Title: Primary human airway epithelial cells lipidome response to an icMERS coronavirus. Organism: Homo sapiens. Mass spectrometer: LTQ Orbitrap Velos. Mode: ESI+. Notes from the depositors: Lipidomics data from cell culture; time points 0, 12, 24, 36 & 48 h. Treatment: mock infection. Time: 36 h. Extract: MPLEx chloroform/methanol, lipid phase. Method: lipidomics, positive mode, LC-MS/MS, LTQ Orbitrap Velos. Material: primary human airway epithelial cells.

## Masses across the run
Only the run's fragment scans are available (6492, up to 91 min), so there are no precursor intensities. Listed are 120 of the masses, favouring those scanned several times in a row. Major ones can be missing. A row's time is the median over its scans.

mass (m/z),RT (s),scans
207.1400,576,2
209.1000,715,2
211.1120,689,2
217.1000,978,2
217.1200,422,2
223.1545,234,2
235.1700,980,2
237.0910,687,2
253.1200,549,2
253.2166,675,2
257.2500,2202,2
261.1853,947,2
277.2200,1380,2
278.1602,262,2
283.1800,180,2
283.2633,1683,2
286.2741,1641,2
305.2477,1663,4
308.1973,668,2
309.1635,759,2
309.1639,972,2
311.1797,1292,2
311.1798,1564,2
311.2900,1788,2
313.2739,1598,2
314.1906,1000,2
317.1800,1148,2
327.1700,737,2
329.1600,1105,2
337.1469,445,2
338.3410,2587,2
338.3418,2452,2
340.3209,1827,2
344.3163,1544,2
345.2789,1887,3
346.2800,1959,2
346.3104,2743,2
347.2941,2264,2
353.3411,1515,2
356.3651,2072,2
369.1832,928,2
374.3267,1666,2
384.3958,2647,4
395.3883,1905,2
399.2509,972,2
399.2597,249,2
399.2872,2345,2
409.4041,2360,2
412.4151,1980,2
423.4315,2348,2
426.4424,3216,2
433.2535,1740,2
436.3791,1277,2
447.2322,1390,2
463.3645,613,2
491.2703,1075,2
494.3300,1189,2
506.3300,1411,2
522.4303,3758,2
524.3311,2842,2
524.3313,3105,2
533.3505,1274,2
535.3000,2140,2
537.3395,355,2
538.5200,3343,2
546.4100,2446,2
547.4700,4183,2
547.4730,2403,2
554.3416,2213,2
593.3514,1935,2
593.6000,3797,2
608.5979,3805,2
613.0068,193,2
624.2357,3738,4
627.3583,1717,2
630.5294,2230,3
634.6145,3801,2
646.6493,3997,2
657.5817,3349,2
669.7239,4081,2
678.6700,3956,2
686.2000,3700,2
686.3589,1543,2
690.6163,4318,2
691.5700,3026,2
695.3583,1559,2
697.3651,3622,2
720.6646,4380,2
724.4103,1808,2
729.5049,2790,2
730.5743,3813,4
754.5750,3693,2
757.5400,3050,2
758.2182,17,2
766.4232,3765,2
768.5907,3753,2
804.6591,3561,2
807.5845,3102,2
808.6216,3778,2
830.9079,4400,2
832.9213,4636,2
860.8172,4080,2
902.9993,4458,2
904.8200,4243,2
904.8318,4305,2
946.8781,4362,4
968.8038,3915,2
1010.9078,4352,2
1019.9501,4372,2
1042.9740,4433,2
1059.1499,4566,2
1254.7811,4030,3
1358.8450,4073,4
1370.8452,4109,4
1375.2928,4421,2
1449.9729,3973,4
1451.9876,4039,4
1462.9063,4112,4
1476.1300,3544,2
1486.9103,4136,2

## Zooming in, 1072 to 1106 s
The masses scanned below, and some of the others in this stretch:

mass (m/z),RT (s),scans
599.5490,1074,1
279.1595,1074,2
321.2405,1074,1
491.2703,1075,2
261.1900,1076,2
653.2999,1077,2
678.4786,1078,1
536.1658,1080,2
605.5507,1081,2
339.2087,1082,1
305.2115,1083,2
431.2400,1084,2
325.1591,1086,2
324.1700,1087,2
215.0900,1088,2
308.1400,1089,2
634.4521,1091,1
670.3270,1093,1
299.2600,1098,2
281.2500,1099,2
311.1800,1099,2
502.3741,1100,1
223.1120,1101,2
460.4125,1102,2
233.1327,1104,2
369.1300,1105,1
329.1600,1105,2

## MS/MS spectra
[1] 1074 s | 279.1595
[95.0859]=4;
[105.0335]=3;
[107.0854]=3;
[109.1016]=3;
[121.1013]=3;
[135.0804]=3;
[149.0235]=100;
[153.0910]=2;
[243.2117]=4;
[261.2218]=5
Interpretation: Likely formula C16H22O4 ([M+H]+, ion C16H23O4+). Confidence 0.96. Likely class: Benzene and substituted derivatives.
Peaks:
- 149.0235: C8H5O3+ (loss of C8H18O)
- 95.0859: C7H11+ (loss of C9H12O4)

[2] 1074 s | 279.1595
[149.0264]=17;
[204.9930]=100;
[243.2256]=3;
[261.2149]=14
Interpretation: Ion formula C16H23O4+; adduct and structure open. A better scan would help confirm this. Much of the strong signal is not assigned to this ion.

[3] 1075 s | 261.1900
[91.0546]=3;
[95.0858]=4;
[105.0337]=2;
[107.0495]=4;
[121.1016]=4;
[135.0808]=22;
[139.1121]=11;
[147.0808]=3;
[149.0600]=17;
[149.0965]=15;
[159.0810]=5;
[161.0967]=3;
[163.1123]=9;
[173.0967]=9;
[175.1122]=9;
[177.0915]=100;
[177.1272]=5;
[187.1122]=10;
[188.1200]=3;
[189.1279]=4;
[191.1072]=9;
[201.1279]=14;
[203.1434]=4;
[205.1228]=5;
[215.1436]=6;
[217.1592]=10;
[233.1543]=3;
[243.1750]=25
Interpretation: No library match. No confident formula.

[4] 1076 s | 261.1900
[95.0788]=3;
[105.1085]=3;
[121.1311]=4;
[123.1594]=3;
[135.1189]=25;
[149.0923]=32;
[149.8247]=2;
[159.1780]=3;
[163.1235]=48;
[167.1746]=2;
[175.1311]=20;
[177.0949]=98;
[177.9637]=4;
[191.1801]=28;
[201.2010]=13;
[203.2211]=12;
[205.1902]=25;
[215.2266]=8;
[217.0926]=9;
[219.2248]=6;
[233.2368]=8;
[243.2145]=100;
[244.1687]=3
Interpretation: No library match. No confident formula.

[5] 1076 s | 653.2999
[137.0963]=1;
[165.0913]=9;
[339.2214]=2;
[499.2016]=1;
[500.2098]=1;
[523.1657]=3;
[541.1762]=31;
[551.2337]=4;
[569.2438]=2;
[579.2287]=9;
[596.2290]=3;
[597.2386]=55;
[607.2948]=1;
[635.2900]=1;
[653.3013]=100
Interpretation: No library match. Ranked ion formulas (unconfirmed): C40H42N2NaO5+, score 0.35; C42H41N2O5+, score 0.13. Losses from the precursor: C4H8 to 597.2386.

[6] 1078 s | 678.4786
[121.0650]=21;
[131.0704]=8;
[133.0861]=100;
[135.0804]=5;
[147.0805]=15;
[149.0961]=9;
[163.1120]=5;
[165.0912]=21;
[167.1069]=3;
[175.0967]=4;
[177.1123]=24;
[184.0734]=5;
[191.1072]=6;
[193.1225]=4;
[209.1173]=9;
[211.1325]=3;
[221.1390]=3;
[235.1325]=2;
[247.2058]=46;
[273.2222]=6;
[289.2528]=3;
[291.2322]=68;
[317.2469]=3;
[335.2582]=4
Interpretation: Tentatively CCCCCCCCCc1ccc(OCCOCCOCCOCCOCCOCCOCCOCCOCCOCCO)cc1 or a related isomer (C35H64O11, [M+NH4]+). Confidence 0.53. Likely class: Phenol ethers.
Possible structures for C35H64O11 [M+NH4]+ (probability):
- 19% CCCCCCCCCc1ccc(OCCOCCOCCOCCOCCOCCOCCOCCOCCOCCO)cc1
- 6% CC(C)CC(C)CC(C)c1ccc(OCCOCCOCCOCCOCCOCCOCCOCCOCCOCCO)cc1
- 6% CCC(C)CCC(CC)c1ccc(OCCOCCOCCOCCOCCOCCOCCOCCOCCOCCO)cc1
- 4% CCCCCCC(C)(C)c1ccc(OCCOCCOCCOCCOCCOCCOCCOCCOCCOCCO)cc1
- 3% CC(C)CCCCCCc1ccc(OCCOCCOCCOCCOCCOCCOCCOCCOCCOCCO)cc1
- 62% something else
Peaks:
- 291.2322: C19H31O2+
- 273.2222: C19H29O+
- 247.2058: C17H27O+
- 209.1173: C12H17O3+
- 191.1072: C12H15O2+
- 177.1123: C8H17O4+
- 165.0912: C10H13O2+
- 163.1120: C11H15O+
- 149.0961: C10H13O+
- 147.0805: C10H11O+
- 135.0804: C9H11O+
- 133.0861: C6H13O3+
- 131.0704: C6H11O3+
- 121.0650: C8H9O+

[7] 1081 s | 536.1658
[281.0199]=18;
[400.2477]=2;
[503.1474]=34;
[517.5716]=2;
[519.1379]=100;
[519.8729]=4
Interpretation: Likely siloxane background ion. A better scan would help confirm this. Confidence 0.93.

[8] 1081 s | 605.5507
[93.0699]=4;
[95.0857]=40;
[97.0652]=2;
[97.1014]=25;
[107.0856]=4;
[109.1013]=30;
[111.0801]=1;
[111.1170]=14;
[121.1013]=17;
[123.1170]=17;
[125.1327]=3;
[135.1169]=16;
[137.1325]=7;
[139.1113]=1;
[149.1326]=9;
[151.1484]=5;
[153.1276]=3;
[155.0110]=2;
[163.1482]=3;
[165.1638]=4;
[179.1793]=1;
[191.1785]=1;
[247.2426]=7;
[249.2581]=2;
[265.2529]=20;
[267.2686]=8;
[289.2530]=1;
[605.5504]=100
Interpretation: Ion formula C39H73O4+; adduct and structure open. Confidence 1.00. Likely class: Glycerolipids.
Peaks:
- 605.5504: C39H73O4+ (precursor)
- 267.2686: C18H35O+
- 265.2529: C18H33O+
- 249.2581: C18H33+
- 247.2426: C18H31+
- 165.1638: C12H21+
- 163.1482: C12H19+
- 153.1276: C10H17O+
- 151.1484: C11H19+
- 149.1326: C11H17+
- 137.1325: C10H17+
- 135.1169: C10H15+
- 125.1327: C9H17+
- 123.1170: C9H15+
- 121.1013: C9H13+
- 111.1170: C8H15+
- 109.1013: C8H13+
- 107.0856: C8H11+
- 97.1014: C7H13+
- 97.0652: C6H9O+
- 95.0857: C7H11+
- 93.0699: C7H9+

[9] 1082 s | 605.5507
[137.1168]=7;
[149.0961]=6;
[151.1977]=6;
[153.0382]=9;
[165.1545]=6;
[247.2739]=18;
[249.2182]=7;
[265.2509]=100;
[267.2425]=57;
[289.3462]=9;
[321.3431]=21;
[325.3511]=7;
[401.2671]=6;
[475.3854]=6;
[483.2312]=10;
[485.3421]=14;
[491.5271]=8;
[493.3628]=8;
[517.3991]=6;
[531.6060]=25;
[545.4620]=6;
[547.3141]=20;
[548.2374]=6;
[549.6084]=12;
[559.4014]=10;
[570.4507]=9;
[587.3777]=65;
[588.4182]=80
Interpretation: Ion formula C39H73O4+; adduct and structure open. A better scan would help confirm this.

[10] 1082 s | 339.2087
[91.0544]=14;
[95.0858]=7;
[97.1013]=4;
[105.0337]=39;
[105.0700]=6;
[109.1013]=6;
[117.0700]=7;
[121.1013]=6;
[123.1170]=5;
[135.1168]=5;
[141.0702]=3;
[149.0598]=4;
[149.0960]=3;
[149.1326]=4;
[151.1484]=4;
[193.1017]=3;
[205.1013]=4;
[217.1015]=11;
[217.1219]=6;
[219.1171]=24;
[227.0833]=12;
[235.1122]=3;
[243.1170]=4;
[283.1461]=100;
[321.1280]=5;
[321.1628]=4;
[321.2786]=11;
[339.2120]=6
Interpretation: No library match. No confident formula. Losses from the precursor: C4H8 to 283.1461. Low-mass fragments fit 135.1168 C10H15+, 121.1013 C9H13+, 117.0700 C9H9+, 109.1013 C8H13+, 105.0700 C8H9+, 95.0858 C7H11+, 91.0544 C7H7+.

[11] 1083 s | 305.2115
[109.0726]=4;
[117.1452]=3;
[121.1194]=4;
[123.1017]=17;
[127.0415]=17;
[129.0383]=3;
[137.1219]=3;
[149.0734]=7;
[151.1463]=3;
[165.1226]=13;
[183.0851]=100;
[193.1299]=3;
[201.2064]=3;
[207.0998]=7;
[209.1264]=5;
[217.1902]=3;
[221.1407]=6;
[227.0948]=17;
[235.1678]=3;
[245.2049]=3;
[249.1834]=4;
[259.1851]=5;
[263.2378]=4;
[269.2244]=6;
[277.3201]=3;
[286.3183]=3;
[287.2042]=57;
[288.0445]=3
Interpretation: Ion formula C19H29O3+; adduct and structure open. A better scan would help confirm this. Much of the strong signal is not assigned to this ion.

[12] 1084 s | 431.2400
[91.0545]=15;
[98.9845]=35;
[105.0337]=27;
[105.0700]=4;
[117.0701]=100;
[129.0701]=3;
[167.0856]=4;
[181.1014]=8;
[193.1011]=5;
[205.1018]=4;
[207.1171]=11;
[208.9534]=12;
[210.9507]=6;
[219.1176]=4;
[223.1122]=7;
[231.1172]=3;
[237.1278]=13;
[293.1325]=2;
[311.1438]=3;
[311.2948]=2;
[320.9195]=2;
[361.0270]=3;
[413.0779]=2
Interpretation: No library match. Ranked ion formulas (unconfirmed): C18H40O9P+, score 0.24. Low-mass fragments fit 117.0701 C9H9+, 91.0545 C7H7+. Possible markers: 91.0545 (benzyl or tropylium).

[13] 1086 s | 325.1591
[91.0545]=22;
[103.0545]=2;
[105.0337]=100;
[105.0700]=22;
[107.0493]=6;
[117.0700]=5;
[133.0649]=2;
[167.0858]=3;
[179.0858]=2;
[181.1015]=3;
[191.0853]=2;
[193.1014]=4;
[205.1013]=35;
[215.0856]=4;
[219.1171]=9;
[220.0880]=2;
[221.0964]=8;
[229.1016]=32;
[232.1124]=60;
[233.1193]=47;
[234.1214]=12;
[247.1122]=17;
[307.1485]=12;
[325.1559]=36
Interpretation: Ion formula C24H21O+; adduct and structure open. Confidence 0.95.
Peaks:
- 325.1559: C24H21O+ (precursor)
- 307.1485: C24H19+ (loss of H2O)
- 247.1122: C18H15O+ (loss of C6H6)
- 229.1016: C18H13+ (loss of C6H8O)
- 221.0964: C16H13O+ (loss of C8H8)
- 219.1171: C17H15+ (loss of C7H6O)
- 215.0856: C17H11+ (loss of C7H10O)
- 205.1013: C16H13+ (loss of C8H8O)
- 193.1014: C15H13+ (loss of C9H8O)
- 117.0700: C9H9+
- 107.0493: C7H7O+
- 105.0700: C8H9+
- 105.0337: C7H5O+
- 91.0545: C7H7+

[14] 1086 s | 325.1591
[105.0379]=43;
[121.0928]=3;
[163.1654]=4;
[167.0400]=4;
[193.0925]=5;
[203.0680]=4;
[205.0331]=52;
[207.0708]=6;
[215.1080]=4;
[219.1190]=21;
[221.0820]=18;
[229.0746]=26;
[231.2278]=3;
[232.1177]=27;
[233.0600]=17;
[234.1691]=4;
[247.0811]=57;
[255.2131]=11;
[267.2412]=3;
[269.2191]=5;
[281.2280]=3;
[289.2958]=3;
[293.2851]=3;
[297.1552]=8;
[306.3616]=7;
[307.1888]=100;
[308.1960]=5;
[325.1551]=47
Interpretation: Ion formula C24H21O+; adduct and structure open. A better scan would help confirm this. Much of the strong signal is not assigned to this ion.

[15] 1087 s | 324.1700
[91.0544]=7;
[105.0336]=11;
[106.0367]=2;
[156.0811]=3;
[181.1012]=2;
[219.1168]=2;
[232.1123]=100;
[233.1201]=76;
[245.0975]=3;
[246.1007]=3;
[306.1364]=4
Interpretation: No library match. Ranked ion formulas (unconfirmed): C19H22N3O2+, score 0.71. Top candidate: [M+H]+ of C19H21N3O2. If C19H22N3O2+: fragment formulas: 232.1123 C17H14N+, 105.0336 C7H5O+, 91.0544 C7H7+.

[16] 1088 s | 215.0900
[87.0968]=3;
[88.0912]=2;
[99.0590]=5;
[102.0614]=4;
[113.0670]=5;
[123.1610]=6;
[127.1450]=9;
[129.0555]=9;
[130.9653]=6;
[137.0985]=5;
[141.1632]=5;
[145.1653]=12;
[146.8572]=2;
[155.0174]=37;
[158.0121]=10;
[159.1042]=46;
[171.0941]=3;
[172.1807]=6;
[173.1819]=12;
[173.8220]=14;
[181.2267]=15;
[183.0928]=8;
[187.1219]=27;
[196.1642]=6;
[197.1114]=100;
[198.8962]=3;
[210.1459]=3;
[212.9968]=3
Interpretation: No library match. No confident formula.

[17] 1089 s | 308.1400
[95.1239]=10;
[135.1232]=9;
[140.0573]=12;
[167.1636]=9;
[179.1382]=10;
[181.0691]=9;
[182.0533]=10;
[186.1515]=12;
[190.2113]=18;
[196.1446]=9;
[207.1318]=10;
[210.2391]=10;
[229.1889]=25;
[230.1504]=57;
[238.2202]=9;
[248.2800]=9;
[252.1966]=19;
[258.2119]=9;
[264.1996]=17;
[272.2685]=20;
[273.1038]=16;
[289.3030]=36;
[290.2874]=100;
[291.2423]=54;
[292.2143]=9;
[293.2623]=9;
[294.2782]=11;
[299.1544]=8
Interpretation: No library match. No confident formula. Losses from the precursor: H2O + NH3 to 273.1038.

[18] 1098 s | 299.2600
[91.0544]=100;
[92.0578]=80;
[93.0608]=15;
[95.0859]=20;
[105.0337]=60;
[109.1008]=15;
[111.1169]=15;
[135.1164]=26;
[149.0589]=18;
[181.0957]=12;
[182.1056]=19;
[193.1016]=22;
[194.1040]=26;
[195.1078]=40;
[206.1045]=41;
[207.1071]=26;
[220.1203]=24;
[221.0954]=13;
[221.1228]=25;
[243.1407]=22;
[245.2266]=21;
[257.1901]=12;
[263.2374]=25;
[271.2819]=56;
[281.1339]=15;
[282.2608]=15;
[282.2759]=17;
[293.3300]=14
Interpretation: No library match. No confident formula. Low-mass fragments fit 111.1169 C8H15+, 95.0859 C7H11+, 91.0544 C7H7+. Possible markers: 91.0544 (benzyl or tropylium).

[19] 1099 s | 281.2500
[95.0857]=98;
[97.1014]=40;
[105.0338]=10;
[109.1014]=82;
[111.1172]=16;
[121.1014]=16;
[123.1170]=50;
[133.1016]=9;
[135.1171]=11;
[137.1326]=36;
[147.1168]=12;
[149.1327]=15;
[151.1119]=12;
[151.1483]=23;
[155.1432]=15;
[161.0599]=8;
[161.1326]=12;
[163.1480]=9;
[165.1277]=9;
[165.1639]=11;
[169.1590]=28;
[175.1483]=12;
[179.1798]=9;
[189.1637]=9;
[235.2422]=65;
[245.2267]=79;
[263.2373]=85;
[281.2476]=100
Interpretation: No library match. No confident formula.

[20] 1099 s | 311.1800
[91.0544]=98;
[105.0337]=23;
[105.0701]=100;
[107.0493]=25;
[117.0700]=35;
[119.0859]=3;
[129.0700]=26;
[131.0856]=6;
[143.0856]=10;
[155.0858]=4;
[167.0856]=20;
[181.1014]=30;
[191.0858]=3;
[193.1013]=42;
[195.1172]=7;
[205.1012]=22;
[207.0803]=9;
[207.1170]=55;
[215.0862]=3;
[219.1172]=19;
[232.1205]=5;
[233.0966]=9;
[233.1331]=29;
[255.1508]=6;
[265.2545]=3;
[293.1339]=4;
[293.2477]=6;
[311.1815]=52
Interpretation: Tentative composition C24H23+. Confidence 0.50.
Peaks:
- 311.1815: C24H23+ (precursor)
- 233.1331: C18H17+ (loss of C6H6)
- 219.1172: C17H15+ (loss of C7H8)
- 207.1170: C16H15+ (loss of C8H8)
- 205.1012: C16H13+ (loss of C8H10)
- 195.1172: C15H15+ (loss of C9H8)
- 193.1013: C15H13+ (loss of C9H10)
- 181.1014: C14H13+ (loss of C10H10)
- 167.0856: C13H11+ (loss of C11H12)
- 155.0858: C12H11+ (loss of C12H12)
- 143.0856: C11H11+ (loss of C13H12)
- 131.0856: C10H11+ (loss of C14H12)
- 129.0700: C10H9+ (loss of C14H14)
- 117.0700: C9H9+ (loss of C15H14)
- 105.0701: C8H9+
- 91.0544: C7H7+

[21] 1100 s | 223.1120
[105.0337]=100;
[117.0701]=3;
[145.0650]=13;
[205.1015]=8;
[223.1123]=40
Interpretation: Likely formula C16H14O ([M+H]+, ion C16H15O+). Confidence 0.89.
Peaks:
- 223.1123: C16H15O+ (precursor)
- 205.1015: C16H13+ (loss of H2O)
- 145.0650: C10H9O+ (loss of C6H6)
- 105.0337: C7H5O+ (loss of C9H10)

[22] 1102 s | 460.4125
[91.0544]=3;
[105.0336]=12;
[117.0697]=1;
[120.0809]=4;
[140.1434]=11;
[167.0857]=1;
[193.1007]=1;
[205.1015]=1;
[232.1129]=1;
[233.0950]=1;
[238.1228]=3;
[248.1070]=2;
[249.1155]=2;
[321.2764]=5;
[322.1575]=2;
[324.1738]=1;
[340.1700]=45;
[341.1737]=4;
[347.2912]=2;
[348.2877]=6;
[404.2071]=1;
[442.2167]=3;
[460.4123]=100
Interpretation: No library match. No confident formula. Low-mass fragments fit 140.1434 C9H18N+, 120.0809 C8H10N+, 91.0544 C7H7+.

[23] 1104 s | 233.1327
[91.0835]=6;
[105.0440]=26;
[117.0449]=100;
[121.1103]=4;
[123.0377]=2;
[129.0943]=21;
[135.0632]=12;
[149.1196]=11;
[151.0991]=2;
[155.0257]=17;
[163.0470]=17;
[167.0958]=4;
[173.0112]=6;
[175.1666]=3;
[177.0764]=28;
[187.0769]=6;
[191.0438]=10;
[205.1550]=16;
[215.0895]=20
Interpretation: Ion formula C18H17+; adduct and structure open. A better scan would help confirm this. Much of the strong signal is not assigned to this ion.

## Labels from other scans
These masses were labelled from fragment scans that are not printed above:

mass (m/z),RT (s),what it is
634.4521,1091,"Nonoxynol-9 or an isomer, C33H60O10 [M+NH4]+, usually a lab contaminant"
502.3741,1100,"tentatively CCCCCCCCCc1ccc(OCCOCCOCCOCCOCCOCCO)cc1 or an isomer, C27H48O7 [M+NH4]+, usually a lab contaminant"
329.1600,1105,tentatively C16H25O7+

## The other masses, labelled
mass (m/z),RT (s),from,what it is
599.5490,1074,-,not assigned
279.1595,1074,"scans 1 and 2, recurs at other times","probably C16H22O4 [M+H]+ (perhaps background, or a peak's tail)"
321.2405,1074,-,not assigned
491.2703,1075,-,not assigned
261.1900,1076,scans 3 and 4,not assigned
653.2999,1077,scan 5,not assigned
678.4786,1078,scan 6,"tentatively CCCCCCCCCc1ccc(OCCOCCOCCOCCOCCOCCOCCOCCOCCOCCO)cc1 or an isomer, C35H64O11 [M+NH4]+, usually a lab contaminant"
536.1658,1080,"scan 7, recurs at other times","probably a siloxane background ion (perhaps background, or a peak's tail)"
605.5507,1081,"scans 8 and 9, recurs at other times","C39H73O4+ (perhaps background, or a peak's tail)"
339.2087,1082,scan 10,not assigned
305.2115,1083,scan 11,probably C19H29O3+ (the spectrum may be mixed)
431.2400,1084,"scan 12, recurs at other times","not assigned (perhaps background, or a peak's tail)"
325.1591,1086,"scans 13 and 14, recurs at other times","C24H21O+ (perhaps background, or a peak's tail)"
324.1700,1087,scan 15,not assigned
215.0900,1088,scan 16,not assigned
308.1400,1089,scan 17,not assigned
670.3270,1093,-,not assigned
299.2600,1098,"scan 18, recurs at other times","not assigned (perhaps background, or a peak's tail)"
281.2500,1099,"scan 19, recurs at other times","not assigned (perhaps background, or a peak's tail)"
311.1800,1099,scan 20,tentatively C24H23+
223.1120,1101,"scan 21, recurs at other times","probably C16H14O [M+H]+ (perhaps background, or a peak's tail)"
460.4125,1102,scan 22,not assigned
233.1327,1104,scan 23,probably C18H17+ (the spectrum may be mixed)
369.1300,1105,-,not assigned